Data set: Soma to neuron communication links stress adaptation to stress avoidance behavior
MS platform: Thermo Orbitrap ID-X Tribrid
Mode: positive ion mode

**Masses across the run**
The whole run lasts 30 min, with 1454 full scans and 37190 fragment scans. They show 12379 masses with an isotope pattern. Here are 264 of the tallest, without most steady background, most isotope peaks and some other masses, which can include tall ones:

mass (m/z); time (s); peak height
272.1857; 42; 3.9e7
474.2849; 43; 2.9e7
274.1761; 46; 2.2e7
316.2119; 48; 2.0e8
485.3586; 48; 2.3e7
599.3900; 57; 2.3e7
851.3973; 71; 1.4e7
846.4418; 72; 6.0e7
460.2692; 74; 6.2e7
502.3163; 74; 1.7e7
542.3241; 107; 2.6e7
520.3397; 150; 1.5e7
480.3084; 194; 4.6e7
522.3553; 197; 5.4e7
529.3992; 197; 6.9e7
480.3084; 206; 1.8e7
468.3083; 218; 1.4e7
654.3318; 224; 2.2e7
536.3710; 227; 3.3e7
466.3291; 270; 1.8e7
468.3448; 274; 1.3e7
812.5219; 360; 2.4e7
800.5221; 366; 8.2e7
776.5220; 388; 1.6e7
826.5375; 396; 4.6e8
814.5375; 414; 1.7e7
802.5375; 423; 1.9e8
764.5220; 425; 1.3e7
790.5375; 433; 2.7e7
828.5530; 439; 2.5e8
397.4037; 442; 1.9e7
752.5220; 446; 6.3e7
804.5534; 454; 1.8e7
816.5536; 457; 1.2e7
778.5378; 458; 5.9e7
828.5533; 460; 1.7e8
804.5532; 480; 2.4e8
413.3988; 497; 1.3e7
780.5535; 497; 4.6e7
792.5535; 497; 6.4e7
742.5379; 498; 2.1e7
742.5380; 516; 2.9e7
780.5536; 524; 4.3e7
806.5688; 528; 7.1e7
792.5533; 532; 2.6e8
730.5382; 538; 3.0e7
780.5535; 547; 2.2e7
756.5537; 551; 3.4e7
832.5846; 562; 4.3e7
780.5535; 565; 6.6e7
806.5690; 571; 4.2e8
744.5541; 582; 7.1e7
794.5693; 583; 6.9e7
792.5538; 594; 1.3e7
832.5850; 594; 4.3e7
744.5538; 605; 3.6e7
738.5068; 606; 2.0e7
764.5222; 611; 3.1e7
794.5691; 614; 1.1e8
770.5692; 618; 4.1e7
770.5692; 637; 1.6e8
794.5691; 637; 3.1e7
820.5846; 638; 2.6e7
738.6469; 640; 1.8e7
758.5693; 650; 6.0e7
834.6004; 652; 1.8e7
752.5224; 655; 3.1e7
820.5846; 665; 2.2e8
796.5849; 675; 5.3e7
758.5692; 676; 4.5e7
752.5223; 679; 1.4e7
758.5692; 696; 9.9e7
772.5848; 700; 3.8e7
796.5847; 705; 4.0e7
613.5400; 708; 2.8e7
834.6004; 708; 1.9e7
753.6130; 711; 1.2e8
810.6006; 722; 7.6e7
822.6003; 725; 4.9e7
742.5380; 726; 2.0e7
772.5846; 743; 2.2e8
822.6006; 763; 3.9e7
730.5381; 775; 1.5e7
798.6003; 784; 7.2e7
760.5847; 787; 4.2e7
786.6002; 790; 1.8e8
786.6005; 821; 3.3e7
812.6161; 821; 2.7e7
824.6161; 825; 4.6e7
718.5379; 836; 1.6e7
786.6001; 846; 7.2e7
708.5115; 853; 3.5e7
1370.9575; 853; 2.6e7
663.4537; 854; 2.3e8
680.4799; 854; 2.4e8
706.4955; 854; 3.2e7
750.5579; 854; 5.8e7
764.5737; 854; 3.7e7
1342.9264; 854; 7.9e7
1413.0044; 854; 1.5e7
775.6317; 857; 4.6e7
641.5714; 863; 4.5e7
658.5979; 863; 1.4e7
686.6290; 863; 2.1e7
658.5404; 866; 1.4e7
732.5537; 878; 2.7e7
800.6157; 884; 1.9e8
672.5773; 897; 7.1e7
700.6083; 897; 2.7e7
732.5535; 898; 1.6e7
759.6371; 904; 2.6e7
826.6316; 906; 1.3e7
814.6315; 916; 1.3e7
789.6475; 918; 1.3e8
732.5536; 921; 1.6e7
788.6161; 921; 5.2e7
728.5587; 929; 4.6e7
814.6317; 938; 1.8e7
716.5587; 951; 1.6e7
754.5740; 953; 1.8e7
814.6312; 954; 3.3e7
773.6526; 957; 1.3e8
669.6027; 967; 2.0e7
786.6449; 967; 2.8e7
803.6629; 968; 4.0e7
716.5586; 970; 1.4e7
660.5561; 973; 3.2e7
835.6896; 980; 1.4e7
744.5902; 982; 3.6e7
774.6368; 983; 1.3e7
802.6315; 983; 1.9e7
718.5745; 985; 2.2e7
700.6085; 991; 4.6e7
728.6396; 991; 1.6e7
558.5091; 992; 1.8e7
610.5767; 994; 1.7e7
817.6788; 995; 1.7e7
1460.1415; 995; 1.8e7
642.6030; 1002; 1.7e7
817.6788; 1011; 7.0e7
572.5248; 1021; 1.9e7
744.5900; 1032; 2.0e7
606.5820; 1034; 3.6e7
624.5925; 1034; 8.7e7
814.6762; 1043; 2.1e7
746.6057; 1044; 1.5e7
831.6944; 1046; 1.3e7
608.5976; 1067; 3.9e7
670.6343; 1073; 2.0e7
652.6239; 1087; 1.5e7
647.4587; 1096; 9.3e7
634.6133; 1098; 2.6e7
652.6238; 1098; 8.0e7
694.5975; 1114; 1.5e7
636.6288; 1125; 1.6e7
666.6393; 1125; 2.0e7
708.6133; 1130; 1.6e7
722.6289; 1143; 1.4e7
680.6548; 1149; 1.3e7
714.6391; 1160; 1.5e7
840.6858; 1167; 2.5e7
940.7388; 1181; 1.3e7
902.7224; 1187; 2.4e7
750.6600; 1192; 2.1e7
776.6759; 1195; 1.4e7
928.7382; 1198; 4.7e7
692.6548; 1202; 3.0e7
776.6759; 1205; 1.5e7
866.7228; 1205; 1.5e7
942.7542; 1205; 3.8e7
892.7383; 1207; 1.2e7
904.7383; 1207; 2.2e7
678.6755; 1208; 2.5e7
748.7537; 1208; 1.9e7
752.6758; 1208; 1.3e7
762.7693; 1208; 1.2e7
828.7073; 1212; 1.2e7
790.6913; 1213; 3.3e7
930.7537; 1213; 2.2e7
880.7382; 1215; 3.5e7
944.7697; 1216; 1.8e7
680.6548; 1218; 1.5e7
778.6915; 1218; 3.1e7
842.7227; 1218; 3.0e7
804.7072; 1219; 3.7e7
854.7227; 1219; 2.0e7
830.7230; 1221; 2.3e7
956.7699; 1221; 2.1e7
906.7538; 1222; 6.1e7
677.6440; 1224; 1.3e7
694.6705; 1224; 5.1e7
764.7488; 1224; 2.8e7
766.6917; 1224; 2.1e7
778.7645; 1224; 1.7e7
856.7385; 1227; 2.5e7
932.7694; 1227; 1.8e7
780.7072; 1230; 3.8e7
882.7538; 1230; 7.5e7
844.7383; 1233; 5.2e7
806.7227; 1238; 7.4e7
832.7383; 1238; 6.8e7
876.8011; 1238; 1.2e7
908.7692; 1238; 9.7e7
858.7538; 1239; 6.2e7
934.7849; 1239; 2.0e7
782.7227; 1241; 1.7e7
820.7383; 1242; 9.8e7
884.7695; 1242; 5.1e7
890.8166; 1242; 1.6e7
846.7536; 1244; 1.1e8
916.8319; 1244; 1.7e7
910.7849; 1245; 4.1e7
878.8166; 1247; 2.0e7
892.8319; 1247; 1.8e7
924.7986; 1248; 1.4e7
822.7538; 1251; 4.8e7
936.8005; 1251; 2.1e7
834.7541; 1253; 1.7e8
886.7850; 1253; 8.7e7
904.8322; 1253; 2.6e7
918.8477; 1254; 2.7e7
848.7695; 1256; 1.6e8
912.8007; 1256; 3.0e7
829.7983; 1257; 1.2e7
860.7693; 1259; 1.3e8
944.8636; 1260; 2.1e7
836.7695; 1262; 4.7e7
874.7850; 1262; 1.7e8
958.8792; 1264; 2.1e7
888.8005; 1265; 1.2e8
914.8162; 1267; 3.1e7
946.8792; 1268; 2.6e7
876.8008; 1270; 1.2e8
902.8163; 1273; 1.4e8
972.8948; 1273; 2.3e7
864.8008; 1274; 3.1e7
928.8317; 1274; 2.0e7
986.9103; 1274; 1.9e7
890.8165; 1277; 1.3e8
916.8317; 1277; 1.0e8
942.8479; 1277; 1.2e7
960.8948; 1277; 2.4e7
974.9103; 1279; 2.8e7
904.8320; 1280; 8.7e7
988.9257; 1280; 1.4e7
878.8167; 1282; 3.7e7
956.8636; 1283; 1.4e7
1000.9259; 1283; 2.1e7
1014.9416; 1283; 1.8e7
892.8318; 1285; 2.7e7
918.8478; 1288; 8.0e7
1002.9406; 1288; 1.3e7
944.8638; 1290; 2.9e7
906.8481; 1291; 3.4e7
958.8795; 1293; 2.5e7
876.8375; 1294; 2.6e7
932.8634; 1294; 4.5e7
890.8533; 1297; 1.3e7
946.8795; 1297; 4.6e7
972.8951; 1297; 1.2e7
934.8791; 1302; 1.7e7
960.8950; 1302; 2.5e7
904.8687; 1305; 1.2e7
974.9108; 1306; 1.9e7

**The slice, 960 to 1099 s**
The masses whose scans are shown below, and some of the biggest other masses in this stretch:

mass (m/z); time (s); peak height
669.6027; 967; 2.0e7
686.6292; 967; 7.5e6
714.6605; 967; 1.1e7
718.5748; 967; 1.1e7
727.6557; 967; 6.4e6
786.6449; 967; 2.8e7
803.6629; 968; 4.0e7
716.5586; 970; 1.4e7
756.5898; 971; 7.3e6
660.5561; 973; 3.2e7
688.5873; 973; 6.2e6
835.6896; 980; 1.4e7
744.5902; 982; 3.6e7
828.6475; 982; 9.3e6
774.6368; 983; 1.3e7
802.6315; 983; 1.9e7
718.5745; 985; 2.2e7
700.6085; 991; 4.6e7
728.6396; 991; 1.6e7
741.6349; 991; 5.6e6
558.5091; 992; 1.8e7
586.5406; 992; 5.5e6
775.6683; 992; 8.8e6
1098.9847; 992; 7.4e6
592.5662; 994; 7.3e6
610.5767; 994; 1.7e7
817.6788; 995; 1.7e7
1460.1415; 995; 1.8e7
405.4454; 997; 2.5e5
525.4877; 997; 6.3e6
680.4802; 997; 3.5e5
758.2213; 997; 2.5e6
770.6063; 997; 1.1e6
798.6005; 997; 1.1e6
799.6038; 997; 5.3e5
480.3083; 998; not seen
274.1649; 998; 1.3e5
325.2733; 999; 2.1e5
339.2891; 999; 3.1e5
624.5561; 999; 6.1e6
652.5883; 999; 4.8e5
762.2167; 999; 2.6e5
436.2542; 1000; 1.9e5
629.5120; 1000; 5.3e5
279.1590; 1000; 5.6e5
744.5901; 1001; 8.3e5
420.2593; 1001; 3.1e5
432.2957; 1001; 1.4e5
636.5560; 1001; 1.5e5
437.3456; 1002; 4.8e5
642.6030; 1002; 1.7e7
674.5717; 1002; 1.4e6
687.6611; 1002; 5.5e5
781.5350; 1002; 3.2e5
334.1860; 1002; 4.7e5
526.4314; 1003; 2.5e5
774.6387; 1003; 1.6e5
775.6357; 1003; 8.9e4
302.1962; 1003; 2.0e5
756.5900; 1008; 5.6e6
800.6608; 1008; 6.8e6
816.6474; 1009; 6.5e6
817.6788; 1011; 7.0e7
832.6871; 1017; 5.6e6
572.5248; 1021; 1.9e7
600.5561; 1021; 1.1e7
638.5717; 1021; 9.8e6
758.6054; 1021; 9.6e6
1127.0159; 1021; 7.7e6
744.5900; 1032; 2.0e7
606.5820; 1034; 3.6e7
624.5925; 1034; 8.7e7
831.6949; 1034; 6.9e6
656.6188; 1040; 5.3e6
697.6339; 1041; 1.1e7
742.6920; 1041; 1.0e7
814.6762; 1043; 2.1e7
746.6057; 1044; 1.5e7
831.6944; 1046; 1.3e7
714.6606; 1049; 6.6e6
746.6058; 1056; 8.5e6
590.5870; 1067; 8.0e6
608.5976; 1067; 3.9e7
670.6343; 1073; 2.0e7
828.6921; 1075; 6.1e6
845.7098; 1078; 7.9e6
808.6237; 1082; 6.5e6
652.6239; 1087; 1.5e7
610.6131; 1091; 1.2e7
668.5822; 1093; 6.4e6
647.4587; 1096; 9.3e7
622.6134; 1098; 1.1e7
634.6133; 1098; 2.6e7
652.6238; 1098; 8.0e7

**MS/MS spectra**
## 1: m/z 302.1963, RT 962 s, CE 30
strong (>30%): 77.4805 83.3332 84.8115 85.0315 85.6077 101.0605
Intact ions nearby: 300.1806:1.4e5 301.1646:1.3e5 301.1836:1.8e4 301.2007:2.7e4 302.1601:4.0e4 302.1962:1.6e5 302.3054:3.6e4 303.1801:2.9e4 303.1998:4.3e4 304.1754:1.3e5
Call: Tentative composition C15H28NO5+. This scan alone may not settle the call. Much of the strong signal is not assigned to this ion.

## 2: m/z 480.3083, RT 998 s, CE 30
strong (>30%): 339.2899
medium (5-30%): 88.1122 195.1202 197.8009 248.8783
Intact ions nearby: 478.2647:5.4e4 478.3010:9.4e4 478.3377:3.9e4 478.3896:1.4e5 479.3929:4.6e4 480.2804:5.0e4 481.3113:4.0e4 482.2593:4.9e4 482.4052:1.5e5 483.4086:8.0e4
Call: Lipid: LPE 18:1 (C23H46NO7P, [M+H]+).
Fragment ions: m/z 88.1122 C5H14N+

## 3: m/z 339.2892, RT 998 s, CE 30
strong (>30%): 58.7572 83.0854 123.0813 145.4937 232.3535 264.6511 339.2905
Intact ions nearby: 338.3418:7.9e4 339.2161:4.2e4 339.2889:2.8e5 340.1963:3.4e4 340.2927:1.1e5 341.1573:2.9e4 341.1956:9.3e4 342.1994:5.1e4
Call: Composition C21H39O3+; not identified further. May be an in-source fragment.

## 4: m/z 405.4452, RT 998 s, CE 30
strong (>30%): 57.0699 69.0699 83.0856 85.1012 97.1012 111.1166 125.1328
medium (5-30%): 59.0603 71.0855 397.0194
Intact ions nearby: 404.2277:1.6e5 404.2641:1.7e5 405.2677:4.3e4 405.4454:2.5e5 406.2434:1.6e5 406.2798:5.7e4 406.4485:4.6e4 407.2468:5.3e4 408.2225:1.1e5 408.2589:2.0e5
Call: Ranked ion formulas (unconfirmed): C29H57+ 0.79. If C29H57+: peaks explained: 125.1328 C9H17+, 111.1166 C8H15+, 97.1012 C7H13+, 85.1012 C6H13+, 83.0856 C6H11+, 71.0855 C5H11+, 69.0699 C5H9+, 57.0699 C4H9+.

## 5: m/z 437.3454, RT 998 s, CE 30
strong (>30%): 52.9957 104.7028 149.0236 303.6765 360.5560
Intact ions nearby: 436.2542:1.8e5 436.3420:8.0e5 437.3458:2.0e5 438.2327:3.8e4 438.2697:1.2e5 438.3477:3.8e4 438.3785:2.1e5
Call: Composition C26H46NO4+; not identified further. What was isolated is the M+1 isotope of that ion.

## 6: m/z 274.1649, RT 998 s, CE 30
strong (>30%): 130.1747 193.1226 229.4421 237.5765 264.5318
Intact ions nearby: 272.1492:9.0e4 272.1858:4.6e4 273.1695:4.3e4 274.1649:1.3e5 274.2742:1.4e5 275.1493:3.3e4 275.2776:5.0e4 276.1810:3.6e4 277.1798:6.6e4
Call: Tentative composition C13H24NO5+. This scan alone may not settle the call. The spectrum may be mixed.

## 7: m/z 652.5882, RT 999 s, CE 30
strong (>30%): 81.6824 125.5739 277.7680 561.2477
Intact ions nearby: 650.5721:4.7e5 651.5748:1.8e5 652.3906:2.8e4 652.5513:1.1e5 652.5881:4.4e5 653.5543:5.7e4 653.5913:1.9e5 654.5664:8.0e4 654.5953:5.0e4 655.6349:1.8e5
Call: Tentative composition C40H78NO5+. This scan alone may not settle the call. Much of the strong signal is not assigned to this ion.

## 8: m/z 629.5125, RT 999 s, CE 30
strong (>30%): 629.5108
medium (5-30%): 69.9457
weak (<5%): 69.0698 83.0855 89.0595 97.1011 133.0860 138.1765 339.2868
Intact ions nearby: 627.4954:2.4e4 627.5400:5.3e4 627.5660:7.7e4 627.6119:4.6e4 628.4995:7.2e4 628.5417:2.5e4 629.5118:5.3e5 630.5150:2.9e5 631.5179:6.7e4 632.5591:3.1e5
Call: Composition C38H70NaO5+; not identified further. Likely class: Glycerolipids. This ion alone may not settle the call.
Fragment ions: m/z 69.0698 C5H9+; m/z 83.0855 C6H11+; m/z 97.1011 C7H13+; m/z 339.2868 C19H40NaO3+; m/z 629.5108 C38H70NaO5+ precursor

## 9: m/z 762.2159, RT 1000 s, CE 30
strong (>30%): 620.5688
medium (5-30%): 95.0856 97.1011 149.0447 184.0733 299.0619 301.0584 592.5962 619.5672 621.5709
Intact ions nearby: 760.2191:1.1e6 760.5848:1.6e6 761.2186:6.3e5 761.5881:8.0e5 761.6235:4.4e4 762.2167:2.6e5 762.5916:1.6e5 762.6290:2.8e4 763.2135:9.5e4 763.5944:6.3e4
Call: By mass alone: 97.1011 C7H13+, 95.0856 C7H11+. The spectrum may be mixed.

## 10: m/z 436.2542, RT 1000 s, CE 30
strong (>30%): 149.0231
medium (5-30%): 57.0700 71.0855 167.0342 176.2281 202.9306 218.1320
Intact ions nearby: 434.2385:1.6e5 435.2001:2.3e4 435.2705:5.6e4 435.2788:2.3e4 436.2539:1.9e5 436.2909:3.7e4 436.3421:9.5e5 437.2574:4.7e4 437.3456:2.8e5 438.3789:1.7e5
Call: By mass alone: 71.0855 C5H11+, 57.0700 C4H9+. The spectrum may be mixed.

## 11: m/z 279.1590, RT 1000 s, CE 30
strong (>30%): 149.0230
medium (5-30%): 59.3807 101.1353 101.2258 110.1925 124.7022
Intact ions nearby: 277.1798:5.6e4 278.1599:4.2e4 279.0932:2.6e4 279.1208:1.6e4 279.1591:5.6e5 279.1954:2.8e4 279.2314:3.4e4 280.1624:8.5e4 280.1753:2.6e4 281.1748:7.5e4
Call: Composition C16H23O4+; not identified further. This scan alone may not settle the call.
Fragment ions: m/z 149.0230 C8H5O3+ (C8H18O lost)
Candidates for C16H22O4 [M+H]+, with the chance of each: 0.23 Dibutyl phthalate, CCCCOC(=O)c1ccccc1C(=O)OCCCC; 0.04 Octyl hydrogen phthalate, CCCCCCCCOC(=O)c1ccccc1C(=O)O; 0.04 Diisobutyl phthalate, CC(C)COC(=O)c1ccccc1C(=O)OCC(C)C; 0.69 other

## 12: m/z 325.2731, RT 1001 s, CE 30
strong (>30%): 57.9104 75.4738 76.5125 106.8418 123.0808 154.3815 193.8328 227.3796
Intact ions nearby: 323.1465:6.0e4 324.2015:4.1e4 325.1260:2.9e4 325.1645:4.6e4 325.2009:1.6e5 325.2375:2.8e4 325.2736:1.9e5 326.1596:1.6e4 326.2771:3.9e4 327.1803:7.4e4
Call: Tentative composition C20H37O3+. May be an in-source fragment. Much of the strong signal is not assigned to this ion. The spectrum may be mixed.

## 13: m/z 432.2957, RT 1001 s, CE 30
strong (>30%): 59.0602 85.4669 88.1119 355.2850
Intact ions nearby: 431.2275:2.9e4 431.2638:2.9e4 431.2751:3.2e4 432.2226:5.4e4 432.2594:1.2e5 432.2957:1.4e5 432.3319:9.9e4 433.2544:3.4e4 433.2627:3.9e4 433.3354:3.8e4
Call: Tentative composition C22H42NO7+. This scan alone may not settle the call. The spectrum may be mixed.

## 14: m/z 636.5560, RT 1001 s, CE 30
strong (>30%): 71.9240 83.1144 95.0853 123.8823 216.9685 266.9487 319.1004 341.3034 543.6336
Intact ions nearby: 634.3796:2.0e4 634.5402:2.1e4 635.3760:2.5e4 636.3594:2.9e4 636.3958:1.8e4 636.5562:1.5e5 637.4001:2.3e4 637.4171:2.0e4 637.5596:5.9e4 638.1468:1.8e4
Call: Tentative composition C39H74NO5+.

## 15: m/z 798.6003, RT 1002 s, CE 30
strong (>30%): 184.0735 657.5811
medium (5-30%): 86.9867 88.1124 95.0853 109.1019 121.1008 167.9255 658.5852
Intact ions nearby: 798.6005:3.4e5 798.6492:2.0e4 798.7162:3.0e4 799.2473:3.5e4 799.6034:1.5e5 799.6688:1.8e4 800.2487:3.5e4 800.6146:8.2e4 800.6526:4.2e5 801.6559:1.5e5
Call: Composition C45H85NO8P+; not identified further. Likely class: Glycerophospholipids.
Fragment ions: m/z 88.1124 C5H14N+; m/z 95.0853 C7H11+; m/z 109.1019 C8H13+; m/z 121.1008 C9H13+; m/z 184.0735 C5H15NO4P+; m/z 657.5811 C43H77O4+ (C2H8NO4P lost)

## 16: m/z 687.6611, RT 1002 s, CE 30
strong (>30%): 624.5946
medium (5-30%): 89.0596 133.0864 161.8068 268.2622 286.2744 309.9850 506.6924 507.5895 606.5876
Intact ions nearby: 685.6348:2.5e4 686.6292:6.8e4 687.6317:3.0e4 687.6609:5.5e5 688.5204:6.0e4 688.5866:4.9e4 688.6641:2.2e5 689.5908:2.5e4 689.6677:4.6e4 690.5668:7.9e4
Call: Reads as inorganic or metal-containing ion.

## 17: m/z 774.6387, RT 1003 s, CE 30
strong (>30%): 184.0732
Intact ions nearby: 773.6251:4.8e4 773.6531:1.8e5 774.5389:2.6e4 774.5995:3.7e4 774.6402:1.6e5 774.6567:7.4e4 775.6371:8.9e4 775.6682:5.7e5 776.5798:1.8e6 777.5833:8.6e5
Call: Lipid: PC O-36:1 (C44H88NO7P, [M+H]+). Only the total of carbons and double bonds is known.
Fragment ions: m/z 184.0732 C5H15NO4P+

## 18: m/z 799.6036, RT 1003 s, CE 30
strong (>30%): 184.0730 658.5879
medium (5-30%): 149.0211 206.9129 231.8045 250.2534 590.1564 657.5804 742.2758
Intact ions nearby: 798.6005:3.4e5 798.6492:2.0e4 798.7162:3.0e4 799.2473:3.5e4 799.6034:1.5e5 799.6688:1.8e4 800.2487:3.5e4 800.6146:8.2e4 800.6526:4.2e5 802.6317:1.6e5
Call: Composition C45H85NO8P+; not identified further. Likely class: Glycerophospholipids. What was isolated is the M+1 isotope of that ion.

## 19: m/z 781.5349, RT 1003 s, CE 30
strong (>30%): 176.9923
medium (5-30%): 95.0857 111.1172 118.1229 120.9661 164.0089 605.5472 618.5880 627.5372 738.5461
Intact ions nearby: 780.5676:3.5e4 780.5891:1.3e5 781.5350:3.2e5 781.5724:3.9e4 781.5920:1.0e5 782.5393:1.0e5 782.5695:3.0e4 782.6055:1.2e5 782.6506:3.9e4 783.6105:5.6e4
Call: Composition C42H79NaO9P+; not identified further. This ion alone may not settle the call.
Fragment ions: m/z 95.0857 C7H11+; m/z 111.1172 C8H15+; m/z 176.9923 C3H7NaO5P+; m/z 605.5472 C37H74NaO4+ (C5H5O5P lost)

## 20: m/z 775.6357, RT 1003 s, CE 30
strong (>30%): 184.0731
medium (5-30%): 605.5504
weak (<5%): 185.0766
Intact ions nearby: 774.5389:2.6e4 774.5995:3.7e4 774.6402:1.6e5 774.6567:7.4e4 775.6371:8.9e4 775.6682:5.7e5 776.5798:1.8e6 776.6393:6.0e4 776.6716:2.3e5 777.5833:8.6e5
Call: Likely the lipid SM 38:1;O3 (C43H88N2O7P, [M]+). The spectrum may be mixed.
Fragment ions: m/z 184.0731 C5H15NO4P+; m/z 605.5504 C39H73O4+

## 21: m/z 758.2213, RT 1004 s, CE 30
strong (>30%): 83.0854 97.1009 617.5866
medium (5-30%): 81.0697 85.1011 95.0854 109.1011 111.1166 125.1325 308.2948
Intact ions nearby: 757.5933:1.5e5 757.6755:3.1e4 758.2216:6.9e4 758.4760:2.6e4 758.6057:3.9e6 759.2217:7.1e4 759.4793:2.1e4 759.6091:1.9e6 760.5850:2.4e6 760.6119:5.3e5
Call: Reads as siloxane background ion. This scan alone may not settle the call. The spectrum may be mixed.

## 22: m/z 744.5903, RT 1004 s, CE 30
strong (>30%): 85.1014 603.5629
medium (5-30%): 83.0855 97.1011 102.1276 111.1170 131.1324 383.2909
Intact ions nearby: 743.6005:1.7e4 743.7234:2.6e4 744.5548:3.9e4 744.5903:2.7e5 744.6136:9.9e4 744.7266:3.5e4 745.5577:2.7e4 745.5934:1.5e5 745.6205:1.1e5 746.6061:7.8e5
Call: Tentative composition C42H83NO7P+.
Fragment ions: m/z 83.0855 C6H11+; m/z 85.1014 C6H13+; m/z 97.1011 C7H13+; m/z 102.1276 C6H16N+; m/z 111.1170 C8H15+; m/z 383.2909 C19H44O5P+

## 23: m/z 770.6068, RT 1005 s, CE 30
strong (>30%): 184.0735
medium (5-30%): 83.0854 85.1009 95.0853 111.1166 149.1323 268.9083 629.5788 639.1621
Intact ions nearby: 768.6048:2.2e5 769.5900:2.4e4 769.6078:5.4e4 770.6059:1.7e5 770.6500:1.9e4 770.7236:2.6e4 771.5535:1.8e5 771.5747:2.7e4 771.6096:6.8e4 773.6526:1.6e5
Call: ether phosphatidylcholine; PC O-36:3; C44H84NO7P; [M+H]+.
Fragment ions: m/z 83.0854 C6H11+; m/z 85.1009 C6H13+; m/z 95.0853 C7H11+; m/z 111.1166 C8H15+; m/z 149.1323 C11H17+; m/z 184.0735 C5H15NO4P+

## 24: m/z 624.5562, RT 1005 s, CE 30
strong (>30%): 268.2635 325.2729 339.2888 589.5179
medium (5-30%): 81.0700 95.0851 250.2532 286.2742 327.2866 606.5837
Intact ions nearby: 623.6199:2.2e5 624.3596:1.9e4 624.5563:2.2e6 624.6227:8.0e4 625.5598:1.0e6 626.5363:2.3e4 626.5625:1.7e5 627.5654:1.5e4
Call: Composition C38H74NO5+; not identified further. Likely class: Glycerolipids.
Fragment ions: m/z 81.0700 C6H9+; m/z 95.0851 C7H11+; m/z 250.2532 C17H32N+; m/z 268.2635 C17H34NO+; m/z 286.2742 C17H36NO2+; m/z 325.2729 C20H37O3+; m/z 339.2888 C21H39O3+; m/z 589.5179 C38H69O4+ (H2O + NH3 lost)

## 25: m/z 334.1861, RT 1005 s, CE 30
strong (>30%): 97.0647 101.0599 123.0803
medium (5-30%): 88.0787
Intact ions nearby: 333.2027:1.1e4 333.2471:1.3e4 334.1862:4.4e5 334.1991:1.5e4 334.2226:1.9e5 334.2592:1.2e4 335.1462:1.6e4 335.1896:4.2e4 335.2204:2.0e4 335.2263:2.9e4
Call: Tentative composition C15H28NO7+. This scan alone may not settle the call.
Fragment ions: m/z 97.0647 C6H9O+; m/z 101.0599 C5H9O2+; m/z 123.0803 C8H11O+

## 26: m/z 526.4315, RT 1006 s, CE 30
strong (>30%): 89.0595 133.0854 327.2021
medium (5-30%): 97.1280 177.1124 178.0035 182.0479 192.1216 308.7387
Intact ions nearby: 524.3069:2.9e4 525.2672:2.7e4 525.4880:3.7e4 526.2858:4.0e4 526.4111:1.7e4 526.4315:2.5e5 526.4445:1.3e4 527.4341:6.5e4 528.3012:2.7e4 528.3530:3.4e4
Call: Ion C27H60NO8+, likely [M+NH4]+ of C27H56O8; structure open. Likely class: Organooxygen compounds.
Candidates for C27H56O8 [M+NH4]+, with the chance of each: 0.19 CCCCCCCCCCCCCOCCOCCOCCOCCOCCOCCOCCO; 0.10 CCCCCCCCCCCC(C)OCCOCCOCCOCCOCCOCCOCCO (in silico); 0.71 other

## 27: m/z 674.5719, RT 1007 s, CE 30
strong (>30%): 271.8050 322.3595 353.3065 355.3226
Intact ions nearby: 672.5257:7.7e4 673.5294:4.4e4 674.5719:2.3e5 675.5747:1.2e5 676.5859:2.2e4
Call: Tentative composition C42H76NO5+.
Fragment ions: m/z 353.3065 C25H39N+•; m/z 355.3226 C25H41N+•

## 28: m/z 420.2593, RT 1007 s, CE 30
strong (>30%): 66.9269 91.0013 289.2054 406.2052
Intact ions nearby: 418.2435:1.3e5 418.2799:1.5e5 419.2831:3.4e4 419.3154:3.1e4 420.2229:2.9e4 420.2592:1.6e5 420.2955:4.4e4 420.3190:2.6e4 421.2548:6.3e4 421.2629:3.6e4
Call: Tentative composition C20H38NO8+. This scan alone may not settle the call.

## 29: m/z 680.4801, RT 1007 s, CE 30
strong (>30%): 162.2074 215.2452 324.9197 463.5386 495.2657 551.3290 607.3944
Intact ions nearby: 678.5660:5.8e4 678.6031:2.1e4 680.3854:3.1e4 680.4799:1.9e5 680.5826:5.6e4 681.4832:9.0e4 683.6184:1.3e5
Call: Tentative composition C42H67NO4P+. This scan alone may not settle the call.

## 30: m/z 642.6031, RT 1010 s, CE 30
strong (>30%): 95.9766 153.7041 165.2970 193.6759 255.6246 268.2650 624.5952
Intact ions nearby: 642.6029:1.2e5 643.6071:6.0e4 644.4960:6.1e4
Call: Tentative composition C39H80NO5+. Much of the strong signal is not assigned to this ion.

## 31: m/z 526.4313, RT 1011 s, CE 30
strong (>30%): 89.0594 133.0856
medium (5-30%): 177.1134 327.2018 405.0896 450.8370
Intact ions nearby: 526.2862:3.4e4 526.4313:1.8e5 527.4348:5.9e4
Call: Ion C27H60NO8+, likely [M+NH4]+ of C27H56O8; structure open. Likely class: Organooxygen compounds.
Fragment ions: m/z 327.2018 C14H31O8+ (C13H29N lost)
Candidates for C27H56O8 [M+NH4]+, with the chance of each: 0.19 CCCCCCCCCCCCCOCCOCCOCCOCCOCCOCCOCCO; 0.10 CCCCCCCCCCCC(C)OCCOCCOCCOCCOCCOCCOCCO (in silico); 0.71 other

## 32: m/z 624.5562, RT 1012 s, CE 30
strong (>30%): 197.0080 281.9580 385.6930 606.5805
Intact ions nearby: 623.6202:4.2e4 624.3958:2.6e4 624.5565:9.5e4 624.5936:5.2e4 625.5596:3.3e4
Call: Reads as inorganic or metal-containing ion.

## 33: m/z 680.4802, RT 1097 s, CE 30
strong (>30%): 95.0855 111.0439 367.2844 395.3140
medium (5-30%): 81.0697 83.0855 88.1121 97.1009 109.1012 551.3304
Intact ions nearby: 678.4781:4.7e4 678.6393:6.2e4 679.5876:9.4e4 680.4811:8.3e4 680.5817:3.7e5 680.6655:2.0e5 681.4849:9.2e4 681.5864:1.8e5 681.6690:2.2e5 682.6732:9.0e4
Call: By mass alone: 111.0439 C6H7O2+, 109.1012 C8H13+, 97.1009 C7H13+, 95.0855 C7H11+, 88.1121 C5H14N+, 83.0855 C6H11+, 81.0697 C6H9+. The spectrum may be mixed.

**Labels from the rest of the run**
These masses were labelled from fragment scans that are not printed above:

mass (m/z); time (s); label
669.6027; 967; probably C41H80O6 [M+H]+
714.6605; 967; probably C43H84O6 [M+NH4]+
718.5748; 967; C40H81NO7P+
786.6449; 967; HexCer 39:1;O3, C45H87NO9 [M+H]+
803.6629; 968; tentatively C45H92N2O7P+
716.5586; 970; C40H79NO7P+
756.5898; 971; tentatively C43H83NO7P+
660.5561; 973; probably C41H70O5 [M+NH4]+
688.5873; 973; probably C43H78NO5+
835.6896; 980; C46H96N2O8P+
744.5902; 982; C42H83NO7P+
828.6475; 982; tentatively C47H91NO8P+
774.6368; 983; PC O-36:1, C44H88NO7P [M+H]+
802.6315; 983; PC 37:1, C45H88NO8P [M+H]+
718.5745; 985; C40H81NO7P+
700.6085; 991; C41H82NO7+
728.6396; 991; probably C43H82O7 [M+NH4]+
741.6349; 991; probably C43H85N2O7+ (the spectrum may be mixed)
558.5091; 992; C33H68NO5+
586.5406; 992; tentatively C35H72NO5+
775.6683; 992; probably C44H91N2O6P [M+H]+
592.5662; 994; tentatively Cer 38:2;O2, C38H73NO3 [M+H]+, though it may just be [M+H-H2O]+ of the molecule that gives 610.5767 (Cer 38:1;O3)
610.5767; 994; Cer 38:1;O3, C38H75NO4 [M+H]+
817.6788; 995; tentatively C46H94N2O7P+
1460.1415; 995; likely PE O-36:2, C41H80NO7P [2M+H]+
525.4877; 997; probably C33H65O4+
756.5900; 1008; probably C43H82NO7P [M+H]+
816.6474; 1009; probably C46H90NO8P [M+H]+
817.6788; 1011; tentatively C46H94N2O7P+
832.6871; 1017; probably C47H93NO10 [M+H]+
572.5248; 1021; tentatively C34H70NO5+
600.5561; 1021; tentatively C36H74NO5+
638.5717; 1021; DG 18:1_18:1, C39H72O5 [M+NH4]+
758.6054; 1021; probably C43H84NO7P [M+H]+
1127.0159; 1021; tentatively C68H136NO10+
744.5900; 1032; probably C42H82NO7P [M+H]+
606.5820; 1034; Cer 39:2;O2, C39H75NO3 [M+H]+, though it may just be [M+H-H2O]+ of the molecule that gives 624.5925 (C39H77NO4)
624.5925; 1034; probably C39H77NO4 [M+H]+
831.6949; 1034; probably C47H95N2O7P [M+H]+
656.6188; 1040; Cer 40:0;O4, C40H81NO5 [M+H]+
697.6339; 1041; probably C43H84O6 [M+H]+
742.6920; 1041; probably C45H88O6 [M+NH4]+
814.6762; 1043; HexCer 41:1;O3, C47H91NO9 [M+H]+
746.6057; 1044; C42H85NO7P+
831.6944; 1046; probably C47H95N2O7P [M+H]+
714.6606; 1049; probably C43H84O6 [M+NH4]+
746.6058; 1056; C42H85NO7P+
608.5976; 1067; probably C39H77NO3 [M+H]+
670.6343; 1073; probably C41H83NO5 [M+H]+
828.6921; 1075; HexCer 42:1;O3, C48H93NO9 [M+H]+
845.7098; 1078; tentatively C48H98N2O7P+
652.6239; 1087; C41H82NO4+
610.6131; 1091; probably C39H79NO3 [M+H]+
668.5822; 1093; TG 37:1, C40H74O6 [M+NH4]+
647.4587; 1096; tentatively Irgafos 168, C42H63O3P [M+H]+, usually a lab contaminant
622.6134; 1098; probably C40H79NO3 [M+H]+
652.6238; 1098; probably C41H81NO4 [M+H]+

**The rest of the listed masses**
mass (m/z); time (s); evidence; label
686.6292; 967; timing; probably [M+NH4]+ of the molecule that gives 669.6027 (C41H80O6)
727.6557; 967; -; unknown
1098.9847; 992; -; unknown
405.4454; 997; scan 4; unknown
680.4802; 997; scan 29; tentatively C42H67NO4P+
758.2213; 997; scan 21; probably a siloxane background ion
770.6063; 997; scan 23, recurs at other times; PC O-36:3, C44H84NO7P [M+H]+ (perhaps background, or a peak's tail)
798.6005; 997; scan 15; C45H85NO8P+
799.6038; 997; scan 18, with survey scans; probably an isotope peak of 798.6005
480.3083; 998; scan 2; LPE 18:1, C23H46NO7P [M+H]+ (not in the survey scan, so doubtful)
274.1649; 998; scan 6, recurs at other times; tentatively C13H24NO5+ (the spectrum may be mixed) (perhaps background, or a peak's tail)
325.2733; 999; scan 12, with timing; C20H37O3+, probably an in-source fragment of the molecule that gives 624.5561 (C38H74NO5+)
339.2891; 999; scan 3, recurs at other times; probably C21H39O3+ (perhaps background, or a peak's tail)
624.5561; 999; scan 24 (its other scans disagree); C38H74NO5+
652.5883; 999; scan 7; tentatively C40H78NO5+ (the spectrum may be mixed)
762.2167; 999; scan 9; unknown
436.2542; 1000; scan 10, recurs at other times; unknown (perhaps background, or a peak's tail)
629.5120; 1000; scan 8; probably C38H70NaO5+
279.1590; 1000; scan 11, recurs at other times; probably C16H23O4+ (perhaps background, or a peak's tail)
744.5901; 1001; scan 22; tentatively C42H83NO7P+
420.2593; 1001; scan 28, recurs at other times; tentatively C20H38NO8+ (perhaps background, or a peak's tail)
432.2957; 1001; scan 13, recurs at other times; tentatively C22H42NO7+ (the spectrum may be mixed) (perhaps background, or a peak's tail)
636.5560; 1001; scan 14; tentatively C39H74NO5+
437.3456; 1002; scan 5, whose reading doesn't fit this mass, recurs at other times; unknown (perhaps background, or a peak's tail)
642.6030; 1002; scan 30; tentatively C39H80NO5+ (the spectrum may be mixed)
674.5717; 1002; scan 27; tentatively C42H76NO5+
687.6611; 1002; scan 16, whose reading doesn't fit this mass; unknown
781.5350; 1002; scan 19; probably C42H79NaO9P+
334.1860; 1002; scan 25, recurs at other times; tentatively C15H28NO7+ (perhaps background, or a peak's tail)
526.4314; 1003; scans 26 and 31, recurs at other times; probably C27H56O8 [M+NH4]+ (perhaps background, or a peak's tail)
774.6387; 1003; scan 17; PC O-36:1, C44H88NO7P [M+H]+
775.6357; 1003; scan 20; likely SM 38:1;O3, C43H88N2O7P [M]+ (the spectrum may be mixed)
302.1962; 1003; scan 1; tentatively C15H28NO5+ (the spectrum may be mixed)
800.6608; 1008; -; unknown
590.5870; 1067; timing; probably [M+H-H2O]+ of the molecule that gives 608.5976 (C39H77NO3)
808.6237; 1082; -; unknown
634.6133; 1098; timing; probably [M+H-H2O]+ of the molecule that gives 652.6238 (C41H81NO4)

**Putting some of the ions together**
- At 967 s, 2 masses probably come from one molecule, C41H80O6: 669.6027 [M+H]+ and 686.6292 [M+NH4]+.
- At 1067 s, 2 masses probably come from one molecule, C39H77NO3: 608.5976 [M+H]+ and 590.5870 [M+H-H2O]+.
- At 1098 s, 2 masses probably come from one molecule, C41H81NO4: 652.6238 [M+H]+ and 634.6133 [M+H-H2O]+.